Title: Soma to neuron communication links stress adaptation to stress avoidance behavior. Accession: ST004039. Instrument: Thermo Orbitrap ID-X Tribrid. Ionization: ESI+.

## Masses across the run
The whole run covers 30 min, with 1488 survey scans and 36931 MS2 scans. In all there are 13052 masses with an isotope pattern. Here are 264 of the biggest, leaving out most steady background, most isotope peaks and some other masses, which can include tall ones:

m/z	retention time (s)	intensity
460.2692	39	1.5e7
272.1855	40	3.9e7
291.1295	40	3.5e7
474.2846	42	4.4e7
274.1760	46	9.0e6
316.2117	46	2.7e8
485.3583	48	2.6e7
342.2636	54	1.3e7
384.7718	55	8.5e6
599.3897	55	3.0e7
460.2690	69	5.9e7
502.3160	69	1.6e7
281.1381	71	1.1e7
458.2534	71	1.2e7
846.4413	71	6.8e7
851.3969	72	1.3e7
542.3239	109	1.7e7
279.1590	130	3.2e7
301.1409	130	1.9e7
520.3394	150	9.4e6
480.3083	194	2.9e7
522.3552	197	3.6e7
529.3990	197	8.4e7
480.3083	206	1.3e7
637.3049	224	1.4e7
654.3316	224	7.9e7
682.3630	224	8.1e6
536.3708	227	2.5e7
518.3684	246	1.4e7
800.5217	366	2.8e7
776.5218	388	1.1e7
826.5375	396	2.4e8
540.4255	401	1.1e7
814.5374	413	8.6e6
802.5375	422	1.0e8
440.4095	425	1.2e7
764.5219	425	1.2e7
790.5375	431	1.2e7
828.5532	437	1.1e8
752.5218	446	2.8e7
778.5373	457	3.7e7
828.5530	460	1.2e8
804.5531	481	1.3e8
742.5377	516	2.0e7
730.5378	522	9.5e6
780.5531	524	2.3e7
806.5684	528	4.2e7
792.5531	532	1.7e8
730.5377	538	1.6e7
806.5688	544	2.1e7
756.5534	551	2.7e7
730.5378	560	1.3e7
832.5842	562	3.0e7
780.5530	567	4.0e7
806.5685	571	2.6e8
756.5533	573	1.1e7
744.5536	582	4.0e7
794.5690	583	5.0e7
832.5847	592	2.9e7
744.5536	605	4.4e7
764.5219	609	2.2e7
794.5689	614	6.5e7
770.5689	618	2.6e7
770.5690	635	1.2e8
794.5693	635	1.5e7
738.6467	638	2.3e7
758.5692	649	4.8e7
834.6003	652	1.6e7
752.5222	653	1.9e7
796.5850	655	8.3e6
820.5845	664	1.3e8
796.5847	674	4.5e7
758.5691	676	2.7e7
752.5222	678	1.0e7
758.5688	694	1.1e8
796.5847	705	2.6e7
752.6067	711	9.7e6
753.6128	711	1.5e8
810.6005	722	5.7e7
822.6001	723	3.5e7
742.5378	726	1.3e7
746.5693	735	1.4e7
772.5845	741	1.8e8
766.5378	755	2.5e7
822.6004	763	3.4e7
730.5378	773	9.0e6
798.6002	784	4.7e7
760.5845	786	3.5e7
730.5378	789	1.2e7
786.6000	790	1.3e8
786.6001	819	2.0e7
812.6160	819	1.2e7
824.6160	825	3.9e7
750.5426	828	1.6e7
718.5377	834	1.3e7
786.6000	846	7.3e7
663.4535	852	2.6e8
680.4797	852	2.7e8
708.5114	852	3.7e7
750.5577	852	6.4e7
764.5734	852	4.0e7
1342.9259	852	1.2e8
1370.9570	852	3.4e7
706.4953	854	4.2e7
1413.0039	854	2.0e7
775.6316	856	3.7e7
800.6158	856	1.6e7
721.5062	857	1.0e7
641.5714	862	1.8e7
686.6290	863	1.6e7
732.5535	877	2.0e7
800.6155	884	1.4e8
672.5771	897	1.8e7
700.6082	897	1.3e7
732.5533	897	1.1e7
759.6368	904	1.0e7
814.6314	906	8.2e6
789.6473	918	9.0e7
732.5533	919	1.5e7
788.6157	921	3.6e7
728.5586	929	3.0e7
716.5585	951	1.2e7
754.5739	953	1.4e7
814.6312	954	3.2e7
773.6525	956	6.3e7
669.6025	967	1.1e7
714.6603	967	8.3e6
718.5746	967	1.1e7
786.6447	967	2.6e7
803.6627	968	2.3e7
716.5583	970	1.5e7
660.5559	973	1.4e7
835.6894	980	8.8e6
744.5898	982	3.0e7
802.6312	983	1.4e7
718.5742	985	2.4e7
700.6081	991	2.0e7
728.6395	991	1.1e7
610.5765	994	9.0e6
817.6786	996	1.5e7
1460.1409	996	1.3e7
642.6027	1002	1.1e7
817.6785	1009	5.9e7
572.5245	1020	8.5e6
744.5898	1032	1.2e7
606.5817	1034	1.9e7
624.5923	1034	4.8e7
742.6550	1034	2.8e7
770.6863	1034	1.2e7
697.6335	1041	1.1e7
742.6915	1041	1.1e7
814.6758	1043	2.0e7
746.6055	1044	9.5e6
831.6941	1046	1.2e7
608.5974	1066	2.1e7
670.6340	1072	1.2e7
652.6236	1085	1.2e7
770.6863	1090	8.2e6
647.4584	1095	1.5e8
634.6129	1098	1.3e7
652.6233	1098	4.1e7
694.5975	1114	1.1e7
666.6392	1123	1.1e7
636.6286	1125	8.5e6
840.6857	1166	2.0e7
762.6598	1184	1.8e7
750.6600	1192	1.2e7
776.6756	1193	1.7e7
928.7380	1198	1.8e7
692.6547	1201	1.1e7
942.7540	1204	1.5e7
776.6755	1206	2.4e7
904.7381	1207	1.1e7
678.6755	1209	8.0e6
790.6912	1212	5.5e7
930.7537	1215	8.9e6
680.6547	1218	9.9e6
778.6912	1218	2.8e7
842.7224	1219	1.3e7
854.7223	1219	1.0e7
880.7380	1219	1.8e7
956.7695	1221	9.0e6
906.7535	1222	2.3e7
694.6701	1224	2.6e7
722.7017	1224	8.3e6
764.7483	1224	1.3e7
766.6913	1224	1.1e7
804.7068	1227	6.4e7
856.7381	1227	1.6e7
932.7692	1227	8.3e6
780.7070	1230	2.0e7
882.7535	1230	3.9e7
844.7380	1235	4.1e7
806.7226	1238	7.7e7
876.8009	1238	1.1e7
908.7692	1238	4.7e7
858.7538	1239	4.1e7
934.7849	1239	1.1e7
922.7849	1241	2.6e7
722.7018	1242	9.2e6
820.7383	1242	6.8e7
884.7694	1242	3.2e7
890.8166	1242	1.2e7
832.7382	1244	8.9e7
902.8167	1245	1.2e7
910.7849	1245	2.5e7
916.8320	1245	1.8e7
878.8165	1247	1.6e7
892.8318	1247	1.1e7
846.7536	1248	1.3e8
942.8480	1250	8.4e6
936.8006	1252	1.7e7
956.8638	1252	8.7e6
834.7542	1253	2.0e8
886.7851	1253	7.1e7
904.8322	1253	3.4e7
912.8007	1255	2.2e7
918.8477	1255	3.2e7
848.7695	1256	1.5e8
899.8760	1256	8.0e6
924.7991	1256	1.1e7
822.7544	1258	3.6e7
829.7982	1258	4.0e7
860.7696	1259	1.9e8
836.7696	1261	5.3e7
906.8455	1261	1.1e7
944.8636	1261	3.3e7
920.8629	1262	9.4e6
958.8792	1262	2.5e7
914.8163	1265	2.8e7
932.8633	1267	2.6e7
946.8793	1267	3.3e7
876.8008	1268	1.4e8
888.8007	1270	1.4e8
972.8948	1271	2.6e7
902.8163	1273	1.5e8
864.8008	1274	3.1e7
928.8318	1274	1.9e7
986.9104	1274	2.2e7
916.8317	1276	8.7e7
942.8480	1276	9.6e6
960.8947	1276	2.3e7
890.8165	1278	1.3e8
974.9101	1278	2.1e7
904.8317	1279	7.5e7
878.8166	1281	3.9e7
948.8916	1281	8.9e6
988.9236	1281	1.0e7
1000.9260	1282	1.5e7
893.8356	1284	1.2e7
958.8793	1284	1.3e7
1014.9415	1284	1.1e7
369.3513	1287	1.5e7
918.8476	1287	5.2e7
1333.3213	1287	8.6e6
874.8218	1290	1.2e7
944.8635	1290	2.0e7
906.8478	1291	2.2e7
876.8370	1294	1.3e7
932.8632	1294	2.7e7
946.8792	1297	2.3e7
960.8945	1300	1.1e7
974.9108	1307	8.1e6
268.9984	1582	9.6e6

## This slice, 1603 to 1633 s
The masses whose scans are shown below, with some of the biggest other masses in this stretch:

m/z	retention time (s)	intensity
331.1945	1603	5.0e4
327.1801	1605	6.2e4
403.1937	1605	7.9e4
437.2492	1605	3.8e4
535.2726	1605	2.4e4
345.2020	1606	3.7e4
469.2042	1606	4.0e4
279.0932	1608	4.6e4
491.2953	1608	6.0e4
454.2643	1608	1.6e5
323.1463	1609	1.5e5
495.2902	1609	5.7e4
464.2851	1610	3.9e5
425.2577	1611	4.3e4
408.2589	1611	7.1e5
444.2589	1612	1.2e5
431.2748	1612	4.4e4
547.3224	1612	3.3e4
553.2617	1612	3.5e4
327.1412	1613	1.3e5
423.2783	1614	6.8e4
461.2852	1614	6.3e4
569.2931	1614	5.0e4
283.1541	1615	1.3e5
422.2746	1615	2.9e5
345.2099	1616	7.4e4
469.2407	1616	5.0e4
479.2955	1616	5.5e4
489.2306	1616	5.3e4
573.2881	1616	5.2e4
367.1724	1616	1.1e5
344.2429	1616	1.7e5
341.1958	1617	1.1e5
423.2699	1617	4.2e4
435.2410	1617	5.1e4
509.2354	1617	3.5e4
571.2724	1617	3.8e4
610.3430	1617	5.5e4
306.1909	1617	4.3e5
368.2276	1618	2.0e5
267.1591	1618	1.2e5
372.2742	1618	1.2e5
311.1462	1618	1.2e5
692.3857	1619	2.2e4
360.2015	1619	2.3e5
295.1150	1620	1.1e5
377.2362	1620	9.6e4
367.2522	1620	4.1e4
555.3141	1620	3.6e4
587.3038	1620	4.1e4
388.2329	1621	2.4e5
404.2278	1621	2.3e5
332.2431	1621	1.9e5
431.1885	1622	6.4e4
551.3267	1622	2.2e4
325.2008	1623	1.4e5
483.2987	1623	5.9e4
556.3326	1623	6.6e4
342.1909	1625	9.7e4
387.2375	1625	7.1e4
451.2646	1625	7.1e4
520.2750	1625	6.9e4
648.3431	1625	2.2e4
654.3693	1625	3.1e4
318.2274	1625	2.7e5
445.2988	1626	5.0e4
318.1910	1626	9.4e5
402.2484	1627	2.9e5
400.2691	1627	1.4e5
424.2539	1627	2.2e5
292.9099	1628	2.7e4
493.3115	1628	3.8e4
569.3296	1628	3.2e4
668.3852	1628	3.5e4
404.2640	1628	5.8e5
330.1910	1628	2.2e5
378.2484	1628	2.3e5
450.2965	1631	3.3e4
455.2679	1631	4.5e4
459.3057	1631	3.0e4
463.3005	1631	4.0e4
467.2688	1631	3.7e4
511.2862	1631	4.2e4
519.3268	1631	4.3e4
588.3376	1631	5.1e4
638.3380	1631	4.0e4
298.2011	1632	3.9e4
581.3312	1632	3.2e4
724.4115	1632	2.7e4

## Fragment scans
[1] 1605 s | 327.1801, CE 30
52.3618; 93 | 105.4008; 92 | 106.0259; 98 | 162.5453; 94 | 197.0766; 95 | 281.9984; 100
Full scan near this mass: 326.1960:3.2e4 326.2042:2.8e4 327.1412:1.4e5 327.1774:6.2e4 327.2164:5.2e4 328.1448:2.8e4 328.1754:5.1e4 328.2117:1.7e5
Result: Tentative composition C17H27O6+. This ion alone may not settle the call. Some main peaks are unassigned, so the spectrum may be mixed. The spectrum may be mixed.

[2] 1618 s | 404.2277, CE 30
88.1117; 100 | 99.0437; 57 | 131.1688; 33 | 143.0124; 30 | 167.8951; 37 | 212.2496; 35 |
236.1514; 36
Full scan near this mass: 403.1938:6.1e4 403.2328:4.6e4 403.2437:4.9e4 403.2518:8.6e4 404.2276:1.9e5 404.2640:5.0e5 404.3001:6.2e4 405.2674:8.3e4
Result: Tentative composition C19H34NO8+. This ion alone may not settle the call. Confidence 0.81. The spectrum may be mixed.
Fragment ions:
  88.1117: C5H14N+
  99.0437: C5H7O2+

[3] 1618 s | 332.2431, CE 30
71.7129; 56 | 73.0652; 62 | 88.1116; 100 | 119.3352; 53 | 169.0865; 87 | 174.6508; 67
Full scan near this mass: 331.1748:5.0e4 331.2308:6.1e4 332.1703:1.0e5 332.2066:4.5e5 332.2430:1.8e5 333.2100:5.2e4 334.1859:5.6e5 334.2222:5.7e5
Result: Tentative composition C17H34NO5+. Confidence 0.89. The spectrum may be mixed.
Fragment ions:
  73.0652: C4H9O+
  88.1116: C5H14N+
  169.0865: C9H13O3+

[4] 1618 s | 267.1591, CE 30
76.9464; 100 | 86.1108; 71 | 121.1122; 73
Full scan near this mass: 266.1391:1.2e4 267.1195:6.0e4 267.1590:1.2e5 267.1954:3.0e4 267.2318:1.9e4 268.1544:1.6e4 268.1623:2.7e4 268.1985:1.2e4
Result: Tentative composition C15H23O4+. This scan alone may not settle the call. Some main peaks are unassigned, so the spectrum may be mixed.

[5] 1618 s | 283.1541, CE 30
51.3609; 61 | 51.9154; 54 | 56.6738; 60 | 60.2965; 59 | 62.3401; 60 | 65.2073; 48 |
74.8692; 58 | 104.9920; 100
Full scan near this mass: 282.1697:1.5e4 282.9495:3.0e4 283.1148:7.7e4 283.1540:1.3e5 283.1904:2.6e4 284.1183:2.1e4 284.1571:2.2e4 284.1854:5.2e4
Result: Tentative composition C15H23O5+. This ion alone may not settle the call. Some main peaks are unassigned, so the spectrum may be mixed. The spectrum may be mixed.

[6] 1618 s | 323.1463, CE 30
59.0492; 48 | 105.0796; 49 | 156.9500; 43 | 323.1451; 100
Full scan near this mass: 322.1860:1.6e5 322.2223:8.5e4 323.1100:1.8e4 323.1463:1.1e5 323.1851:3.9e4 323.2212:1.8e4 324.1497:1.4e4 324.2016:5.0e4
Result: Ion formula C15H24NaO6+; adduct and structure open. This ion alone may not settle the call.

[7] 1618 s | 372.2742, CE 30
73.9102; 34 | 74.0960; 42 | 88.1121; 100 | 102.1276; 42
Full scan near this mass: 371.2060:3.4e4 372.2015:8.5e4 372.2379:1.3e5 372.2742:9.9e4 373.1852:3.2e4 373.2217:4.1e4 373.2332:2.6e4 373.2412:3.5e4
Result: Tentative composition C20H38NO5+. Confidence 0.61. The spectrum may be mixed.
Fragment ions:
  74.0960: C4H12N+
  88.1121: C5H14N+
  102.1276: C6H16N+

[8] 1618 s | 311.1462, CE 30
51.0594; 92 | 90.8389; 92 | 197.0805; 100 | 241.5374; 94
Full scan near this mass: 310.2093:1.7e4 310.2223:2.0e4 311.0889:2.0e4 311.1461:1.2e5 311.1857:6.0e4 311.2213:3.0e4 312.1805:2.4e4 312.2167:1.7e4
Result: Tentative composition C14H24NaO6+. This ion alone may not settle the call. Some main peaks are unassigned, so the spectrum may be mixed. The spectrum may be mixed.

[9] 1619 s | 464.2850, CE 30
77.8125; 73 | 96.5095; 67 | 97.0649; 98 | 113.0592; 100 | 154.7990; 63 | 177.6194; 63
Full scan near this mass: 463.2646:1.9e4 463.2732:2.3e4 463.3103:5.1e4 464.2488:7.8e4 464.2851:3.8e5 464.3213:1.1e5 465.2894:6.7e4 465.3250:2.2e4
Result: Tentative composition C22H42NO9+. This scan alone may not settle the call. Some main peaks are unassigned, so the spectrum may be mixed.

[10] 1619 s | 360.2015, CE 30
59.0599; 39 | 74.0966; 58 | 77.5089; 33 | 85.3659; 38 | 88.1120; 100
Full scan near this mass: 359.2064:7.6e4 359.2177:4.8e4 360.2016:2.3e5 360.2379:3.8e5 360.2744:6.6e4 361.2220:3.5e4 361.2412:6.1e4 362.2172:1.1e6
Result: Tentative composition C17H30NO7+. This scan alone may not settle the call. Confidence 0.74. The spectrum may be mixed.
Fragment ions:
  74.0966: C4H12N+
  88.1120: C5H14N+

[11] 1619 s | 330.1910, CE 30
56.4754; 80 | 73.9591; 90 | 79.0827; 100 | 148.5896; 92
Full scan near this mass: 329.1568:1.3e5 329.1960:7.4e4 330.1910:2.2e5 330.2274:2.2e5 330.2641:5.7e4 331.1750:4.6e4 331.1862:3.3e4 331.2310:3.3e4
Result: Tentative composition C16H28NO6+. This scan alone may not settle the call. Some main peaks are unassigned, so the spectrum may be mixed. The spectrum may be mixed.

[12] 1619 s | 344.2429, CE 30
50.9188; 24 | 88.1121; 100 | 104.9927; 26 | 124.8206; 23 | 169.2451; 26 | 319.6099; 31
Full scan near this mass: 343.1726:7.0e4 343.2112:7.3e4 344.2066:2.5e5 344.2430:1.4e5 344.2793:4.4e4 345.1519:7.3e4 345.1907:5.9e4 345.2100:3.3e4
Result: Tentative composition C18H34NO5+. This scan alone may not settle the call. Some main peaks are unassigned, so the spectrum may be mixed. The spectrum may be mixed.

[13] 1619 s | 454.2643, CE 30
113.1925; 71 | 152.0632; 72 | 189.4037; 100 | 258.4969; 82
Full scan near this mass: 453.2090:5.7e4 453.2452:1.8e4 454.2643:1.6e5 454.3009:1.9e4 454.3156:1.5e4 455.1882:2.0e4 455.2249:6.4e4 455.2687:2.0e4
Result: Tentative composition C20H40NO10+. This ion alone may not settle the call. Some main peaks are unassigned, so the spectrum may be mixed.

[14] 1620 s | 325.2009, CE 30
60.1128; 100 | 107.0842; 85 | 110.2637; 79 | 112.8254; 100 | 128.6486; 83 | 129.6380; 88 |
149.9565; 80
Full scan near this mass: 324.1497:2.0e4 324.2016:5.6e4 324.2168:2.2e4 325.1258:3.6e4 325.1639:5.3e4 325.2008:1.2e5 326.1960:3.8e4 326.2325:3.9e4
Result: Tentative composition C18H29O5+. This ion alone may not settle the call. Some main peaks are unassigned, so the spectrum may be mixed.

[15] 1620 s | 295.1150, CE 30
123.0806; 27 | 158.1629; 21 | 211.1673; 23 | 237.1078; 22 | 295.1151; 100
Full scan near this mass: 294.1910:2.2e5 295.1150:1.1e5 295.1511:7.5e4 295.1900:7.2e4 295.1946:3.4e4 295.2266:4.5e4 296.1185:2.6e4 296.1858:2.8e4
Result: Ion formula C13H20NaO6+; adduct and structure open. This ion alone may not settle the call. The spectrum may be mixed.

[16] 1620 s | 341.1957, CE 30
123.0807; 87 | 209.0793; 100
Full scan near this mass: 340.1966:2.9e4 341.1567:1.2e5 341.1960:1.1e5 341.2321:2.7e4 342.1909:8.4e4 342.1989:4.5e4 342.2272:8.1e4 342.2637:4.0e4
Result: Tentative composition C18H29O6+. This scan alone may not settle the call. The spectrum may be mixed.

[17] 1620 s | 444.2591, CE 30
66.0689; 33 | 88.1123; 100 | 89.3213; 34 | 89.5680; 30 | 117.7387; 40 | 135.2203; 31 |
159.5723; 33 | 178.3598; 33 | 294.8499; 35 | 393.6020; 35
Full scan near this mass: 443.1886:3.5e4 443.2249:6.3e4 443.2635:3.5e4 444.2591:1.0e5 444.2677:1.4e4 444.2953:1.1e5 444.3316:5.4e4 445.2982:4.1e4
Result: Tentative composition C22H38NO8+. Some main peaks are unassigned, so the spectrum may be mixed. The spectrum may be mixed.

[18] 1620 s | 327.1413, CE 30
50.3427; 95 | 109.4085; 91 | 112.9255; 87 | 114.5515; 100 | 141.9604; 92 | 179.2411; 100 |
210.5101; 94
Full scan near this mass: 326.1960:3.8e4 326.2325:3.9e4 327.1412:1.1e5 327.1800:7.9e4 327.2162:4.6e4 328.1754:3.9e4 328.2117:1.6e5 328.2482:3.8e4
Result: Tentative composition C14H24NaO7+. This ion alone may not settle the call. Some main peaks are unassigned, so the spectrum may be mixed. The spectrum may be mixed.

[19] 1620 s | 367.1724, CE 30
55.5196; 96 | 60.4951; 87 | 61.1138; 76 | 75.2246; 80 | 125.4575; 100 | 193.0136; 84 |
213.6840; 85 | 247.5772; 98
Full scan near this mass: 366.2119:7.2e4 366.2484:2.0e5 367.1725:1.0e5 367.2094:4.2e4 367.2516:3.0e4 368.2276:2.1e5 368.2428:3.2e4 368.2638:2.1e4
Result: Ion formula C17H28NaO7+; adduct and structure open. This ion alone may not settle the call. Some main peaks are unassigned, so the spectrum may be mixed.

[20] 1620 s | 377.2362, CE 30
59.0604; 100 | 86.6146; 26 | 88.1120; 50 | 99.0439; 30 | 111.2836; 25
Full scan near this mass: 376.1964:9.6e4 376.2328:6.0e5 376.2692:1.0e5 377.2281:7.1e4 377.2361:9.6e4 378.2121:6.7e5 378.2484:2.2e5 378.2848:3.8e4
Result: Tentative composition C18H34NO7+. The selected precursor is its M+1 isotope peak. The spectrum may be mixed.

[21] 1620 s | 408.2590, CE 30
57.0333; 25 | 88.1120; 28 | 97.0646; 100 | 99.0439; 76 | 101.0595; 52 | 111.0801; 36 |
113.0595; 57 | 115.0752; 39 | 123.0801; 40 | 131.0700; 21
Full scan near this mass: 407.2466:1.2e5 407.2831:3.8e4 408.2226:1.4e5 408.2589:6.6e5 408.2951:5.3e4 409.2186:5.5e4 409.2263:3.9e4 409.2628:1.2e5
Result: Ion formula C19H38NO8+; adduct and structure open. Confidence 0.99.
Fragment ions:
  57.0333: C3H5O+
  97.0646: C6H9O+
  99.0439: C5H7O2+
  101.0595: C5H9O2+
  111.0801: C7H11O+
  113.0595: C6H9O2+
  115.0752: C6H11O2+
  123.0801: C8H11O+
  131.0700: C6H11O3+

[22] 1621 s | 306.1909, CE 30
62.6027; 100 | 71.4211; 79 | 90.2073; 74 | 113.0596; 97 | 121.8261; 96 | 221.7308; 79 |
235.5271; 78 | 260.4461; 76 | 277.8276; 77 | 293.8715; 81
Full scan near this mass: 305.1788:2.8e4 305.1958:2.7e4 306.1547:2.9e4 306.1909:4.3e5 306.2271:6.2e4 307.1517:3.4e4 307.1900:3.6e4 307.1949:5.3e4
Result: Tentative composition C14H28NO6+. Some main peaks are unassigned, so the spectrum may be mixed.

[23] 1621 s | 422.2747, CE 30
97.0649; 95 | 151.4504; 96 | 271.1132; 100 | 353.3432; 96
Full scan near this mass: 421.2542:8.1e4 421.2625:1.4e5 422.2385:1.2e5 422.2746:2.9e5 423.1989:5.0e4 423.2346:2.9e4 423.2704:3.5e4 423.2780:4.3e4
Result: Tentative composition C20H40NO8+. This ion alone may not settle the call. Some main peaks are unassigned, so the spectrum may be mixed.

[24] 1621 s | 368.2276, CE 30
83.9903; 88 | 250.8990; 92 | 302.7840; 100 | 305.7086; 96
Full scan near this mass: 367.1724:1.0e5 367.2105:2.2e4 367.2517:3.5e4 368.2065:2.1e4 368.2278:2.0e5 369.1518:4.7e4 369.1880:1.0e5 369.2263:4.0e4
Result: Tentative composition C16H34NO8+. This ion alone may not settle the call. Some main peaks are unassigned, so the spectrum may be mixed.

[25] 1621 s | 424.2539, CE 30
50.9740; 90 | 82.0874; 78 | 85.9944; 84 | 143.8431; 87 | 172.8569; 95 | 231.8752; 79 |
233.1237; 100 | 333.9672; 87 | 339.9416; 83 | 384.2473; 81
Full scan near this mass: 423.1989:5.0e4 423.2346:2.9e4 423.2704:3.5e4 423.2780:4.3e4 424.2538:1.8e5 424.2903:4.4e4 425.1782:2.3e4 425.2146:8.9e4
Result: Tentative composition C19H38NO9+. This ion alone may not settle the call. Some main peaks are unassigned, so the spectrum may be mixed.

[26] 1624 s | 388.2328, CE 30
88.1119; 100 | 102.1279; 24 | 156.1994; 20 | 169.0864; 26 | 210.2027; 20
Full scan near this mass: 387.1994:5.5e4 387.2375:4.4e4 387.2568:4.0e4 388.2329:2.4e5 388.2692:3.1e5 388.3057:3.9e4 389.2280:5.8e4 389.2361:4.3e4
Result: Ion formula C19H34NO7+; adduct and structure open. Confidence 0.90.
Fragment ions:
  88.1119: C5H14N+
  102.1279: C6H16N+
  169.0864: C9H13O3+

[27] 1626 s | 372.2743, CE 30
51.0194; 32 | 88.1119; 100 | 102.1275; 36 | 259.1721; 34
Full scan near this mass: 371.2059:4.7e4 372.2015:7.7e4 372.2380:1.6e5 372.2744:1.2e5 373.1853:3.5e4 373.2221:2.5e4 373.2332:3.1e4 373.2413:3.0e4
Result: Ion formula C20H38NO5+; adduct and structure open. Confidence 0.96.
Fragment ions:
  88.1119: C5H14N+
  102.1275: C6H16N+

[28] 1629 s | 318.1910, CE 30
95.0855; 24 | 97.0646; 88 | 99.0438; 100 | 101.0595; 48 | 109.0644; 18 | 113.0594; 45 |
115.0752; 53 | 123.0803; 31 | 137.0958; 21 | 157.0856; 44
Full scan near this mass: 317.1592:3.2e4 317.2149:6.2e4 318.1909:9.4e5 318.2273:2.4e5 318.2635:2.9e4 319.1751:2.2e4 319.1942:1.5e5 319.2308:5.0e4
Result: Ion formula C15H28NO6+; adduct and structure open. Confidence 0.94.
Fragment ions:
  95.0855: C7H11+
  97.0646: C6H9O+
  99.0438: C5H7O2+
  101.0595: C5H9O2+
  109.0644: C7H9O+
  113.0594: C6H9O2+
  115.0752: C6H11O2+
  123.0803: C8H11O+ (loss of C7H17NO5)
  137.0958: C9H13O+ (loss of C6H15NO5)
  157.0856: C8H13O3+ (loss of C7H15NO3)

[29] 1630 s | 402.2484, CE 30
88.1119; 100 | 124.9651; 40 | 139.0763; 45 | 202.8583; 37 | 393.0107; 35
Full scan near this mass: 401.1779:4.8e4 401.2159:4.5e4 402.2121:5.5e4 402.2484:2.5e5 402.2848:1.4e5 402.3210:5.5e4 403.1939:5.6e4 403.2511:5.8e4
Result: Tentative composition C20H36NO7+. This ion alone may not settle the call. The spectrum may be mixed.

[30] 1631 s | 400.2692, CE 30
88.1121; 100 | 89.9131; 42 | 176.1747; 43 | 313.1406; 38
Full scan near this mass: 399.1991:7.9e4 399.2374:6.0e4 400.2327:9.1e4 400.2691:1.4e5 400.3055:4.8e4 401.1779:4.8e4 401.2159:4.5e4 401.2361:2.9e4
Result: Tentative composition C21H38NO6+. This scan alone may not settle the call. Some main peaks are unassigned, so the spectrum may be mixed. The spectrum may be mixed.

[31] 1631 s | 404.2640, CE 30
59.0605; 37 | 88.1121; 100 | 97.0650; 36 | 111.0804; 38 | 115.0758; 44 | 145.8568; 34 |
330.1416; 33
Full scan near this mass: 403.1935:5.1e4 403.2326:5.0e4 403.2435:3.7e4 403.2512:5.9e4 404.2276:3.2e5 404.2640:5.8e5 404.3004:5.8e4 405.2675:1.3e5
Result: Tentative composition C20H38NO7+. This scan alone may not settle the call. Confidence 0.83.
Fragment ions:
  88.1121: C5H14N+
  97.0650: C6H9O+
  111.0804: C7H11O+
  115.0758: C6H11O2+

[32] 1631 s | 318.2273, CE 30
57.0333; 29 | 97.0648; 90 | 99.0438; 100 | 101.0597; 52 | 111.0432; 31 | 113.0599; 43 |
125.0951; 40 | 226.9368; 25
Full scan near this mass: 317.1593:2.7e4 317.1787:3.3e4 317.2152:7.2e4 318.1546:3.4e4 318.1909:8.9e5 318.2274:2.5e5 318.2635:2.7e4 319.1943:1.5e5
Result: Tentative composition C16H32NO5+. Confidence 0.57. The spectrum may be mixed.
Fragment ions:
  57.0333: C3H5O+
  97.0648: C6H9O+
  99.0438: C5H7O2+
  101.0597: C5H9O2+
  111.0432: C6H7O2+
  113.0599: C6H9O2+
  125.0951: C8H13O+ (loss of C8H19NO4)

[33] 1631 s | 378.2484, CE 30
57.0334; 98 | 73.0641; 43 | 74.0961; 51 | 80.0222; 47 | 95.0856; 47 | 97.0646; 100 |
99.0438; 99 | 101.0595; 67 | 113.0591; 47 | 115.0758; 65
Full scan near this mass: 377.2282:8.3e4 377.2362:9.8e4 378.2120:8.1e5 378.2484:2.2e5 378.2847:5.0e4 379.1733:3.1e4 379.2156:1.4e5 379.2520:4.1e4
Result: Ion formula C18H36NO7+; adduct and structure open. Confidence 0.90.
Fragment ions:
  57.0334: C3H5O+
  73.0641: C4H9O+
  95.0856: C7H11+
  97.0646: C6H9O+
  99.0438: C5H7O2+
  101.0595: C5H9O2+
  113.0591: C6H9O2+
  115.0758: C6H11O2+

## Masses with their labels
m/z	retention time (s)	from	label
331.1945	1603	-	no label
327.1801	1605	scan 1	tentatively C17H27O6+ (the spectrum may be mixed)
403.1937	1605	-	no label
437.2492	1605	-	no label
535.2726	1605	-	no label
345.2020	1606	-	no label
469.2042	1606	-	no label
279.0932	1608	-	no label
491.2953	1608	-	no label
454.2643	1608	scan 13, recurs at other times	tentatively C20H40NO10+ (the spectrum may be mixed) (perhaps background, or a peak's tail)
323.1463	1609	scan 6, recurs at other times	probably C15H24NaO6+ (perhaps background, or a peak's tail)
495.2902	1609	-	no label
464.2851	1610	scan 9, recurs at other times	tentatively C22H42NO9+ (the spectrum may be mixed) (perhaps background, or a peak's tail)
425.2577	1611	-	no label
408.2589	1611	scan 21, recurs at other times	C19H38NO8+ (perhaps background, or a peak's tail)
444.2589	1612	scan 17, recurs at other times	tentatively C22H38NO8+ (the spectrum may be mixed) (perhaps background, or a peak's tail)
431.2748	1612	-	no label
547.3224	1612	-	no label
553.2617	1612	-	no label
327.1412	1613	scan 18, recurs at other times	tentatively C14H24NaO7+ (the spectrum may be mixed) (perhaps background, or a peak's tail)
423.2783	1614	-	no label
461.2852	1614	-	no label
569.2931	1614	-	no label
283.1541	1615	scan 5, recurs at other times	tentatively C15H23O5+ (the spectrum may be mixed) (perhaps background, or a peak's tail)
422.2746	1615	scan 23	tentatively C20H40NO8+ (the spectrum may be mixed)
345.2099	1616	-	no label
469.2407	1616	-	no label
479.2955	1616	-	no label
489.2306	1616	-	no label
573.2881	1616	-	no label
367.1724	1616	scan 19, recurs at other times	probably C17H28NaO7+ (the spectrum may be mixed) (perhaps background, or a peak's tail)
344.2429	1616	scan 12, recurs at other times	tentatively C18H34NO5+ (the spectrum may be mixed) (perhaps background, or a peak's tail)
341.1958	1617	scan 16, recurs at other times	tentatively C18H29O6+ (the spectrum may be mixed) (perhaps background, or a peak's tail)
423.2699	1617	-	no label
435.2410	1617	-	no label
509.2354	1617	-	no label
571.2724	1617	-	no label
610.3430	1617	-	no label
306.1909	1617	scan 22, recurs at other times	tentatively C14H28NO6+ (the spectrum may be mixed) (perhaps background, or a peak's tail)
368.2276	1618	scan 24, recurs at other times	tentatively C16H34NO8+ (the spectrum may be mixed) (perhaps background, or a peak's tail)
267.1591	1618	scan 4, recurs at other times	tentatively C15H23O4+ (the spectrum may be mixed) (perhaps background, or a peak's tail)
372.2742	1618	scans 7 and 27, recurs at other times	tentatively C20H38NO5+ (the spectrum may be mixed) (perhaps background, or a peak's tail)
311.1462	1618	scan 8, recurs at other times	tentatively C14H24NaO6+ (the spectrum may be mixed) (perhaps background, or a peak's tail)
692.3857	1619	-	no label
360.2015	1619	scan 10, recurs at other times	tentatively C17H30NO7+ (the spectrum may be mixed) (perhaps background, or a peak's tail)
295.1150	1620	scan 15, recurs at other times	probably C13H20NaO6+ (the spectrum may be mixed) (perhaps background, or a peak's tail)
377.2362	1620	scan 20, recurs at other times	perhaps an isotope peak of C18H34NO7+ (perhaps background, or a peak's tail)
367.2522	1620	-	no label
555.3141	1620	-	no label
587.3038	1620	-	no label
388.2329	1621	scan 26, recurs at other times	C19H34NO7+ (perhaps background, or a peak's tail)
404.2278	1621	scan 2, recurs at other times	tentatively C19H34NO8+ (the spectrum may be mixed) (perhaps background, or a peak's tail)
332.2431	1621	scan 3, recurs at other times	tentatively C17H34NO5+ (the spectrum may be mixed) (perhaps background, or a peak's tail)
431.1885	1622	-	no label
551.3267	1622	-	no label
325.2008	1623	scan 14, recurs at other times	tentatively C18H29O5+ (the spectrum may be mixed) (perhaps background, or a peak's tail)
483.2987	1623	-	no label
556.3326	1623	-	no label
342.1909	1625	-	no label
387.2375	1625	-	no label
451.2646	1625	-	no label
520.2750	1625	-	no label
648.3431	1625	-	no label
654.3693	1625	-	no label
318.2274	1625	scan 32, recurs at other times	tentatively C16H32NO5+ (the spectrum may be mixed) (perhaps background, or a peak's tail)
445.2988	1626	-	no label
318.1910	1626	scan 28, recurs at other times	C15H28NO6+ (perhaps background, or a peak's tail)
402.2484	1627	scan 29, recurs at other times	tentatively C20H36NO7+ (the spectrum may be mixed) (perhaps background, or a peak's tail)
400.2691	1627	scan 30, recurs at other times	tentatively C21H38NO6+ (the spectrum may be mixed) (perhaps background, or a peak's tail)
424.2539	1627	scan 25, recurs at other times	tentatively C19H38NO9+ (the spectrum may be mixed) (perhaps background, or a peak's tail)
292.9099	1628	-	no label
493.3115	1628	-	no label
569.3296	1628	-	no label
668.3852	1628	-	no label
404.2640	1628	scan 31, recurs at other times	tentatively C20H38NO7+ (perhaps background, or a peak's tail)
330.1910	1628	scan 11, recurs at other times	tentatively C16H28NO6+ (the spectrum may be mixed) (perhaps background, or a peak's tail)
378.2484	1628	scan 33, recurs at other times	C18H36NO7+ (perhaps background, or a peak's tail)
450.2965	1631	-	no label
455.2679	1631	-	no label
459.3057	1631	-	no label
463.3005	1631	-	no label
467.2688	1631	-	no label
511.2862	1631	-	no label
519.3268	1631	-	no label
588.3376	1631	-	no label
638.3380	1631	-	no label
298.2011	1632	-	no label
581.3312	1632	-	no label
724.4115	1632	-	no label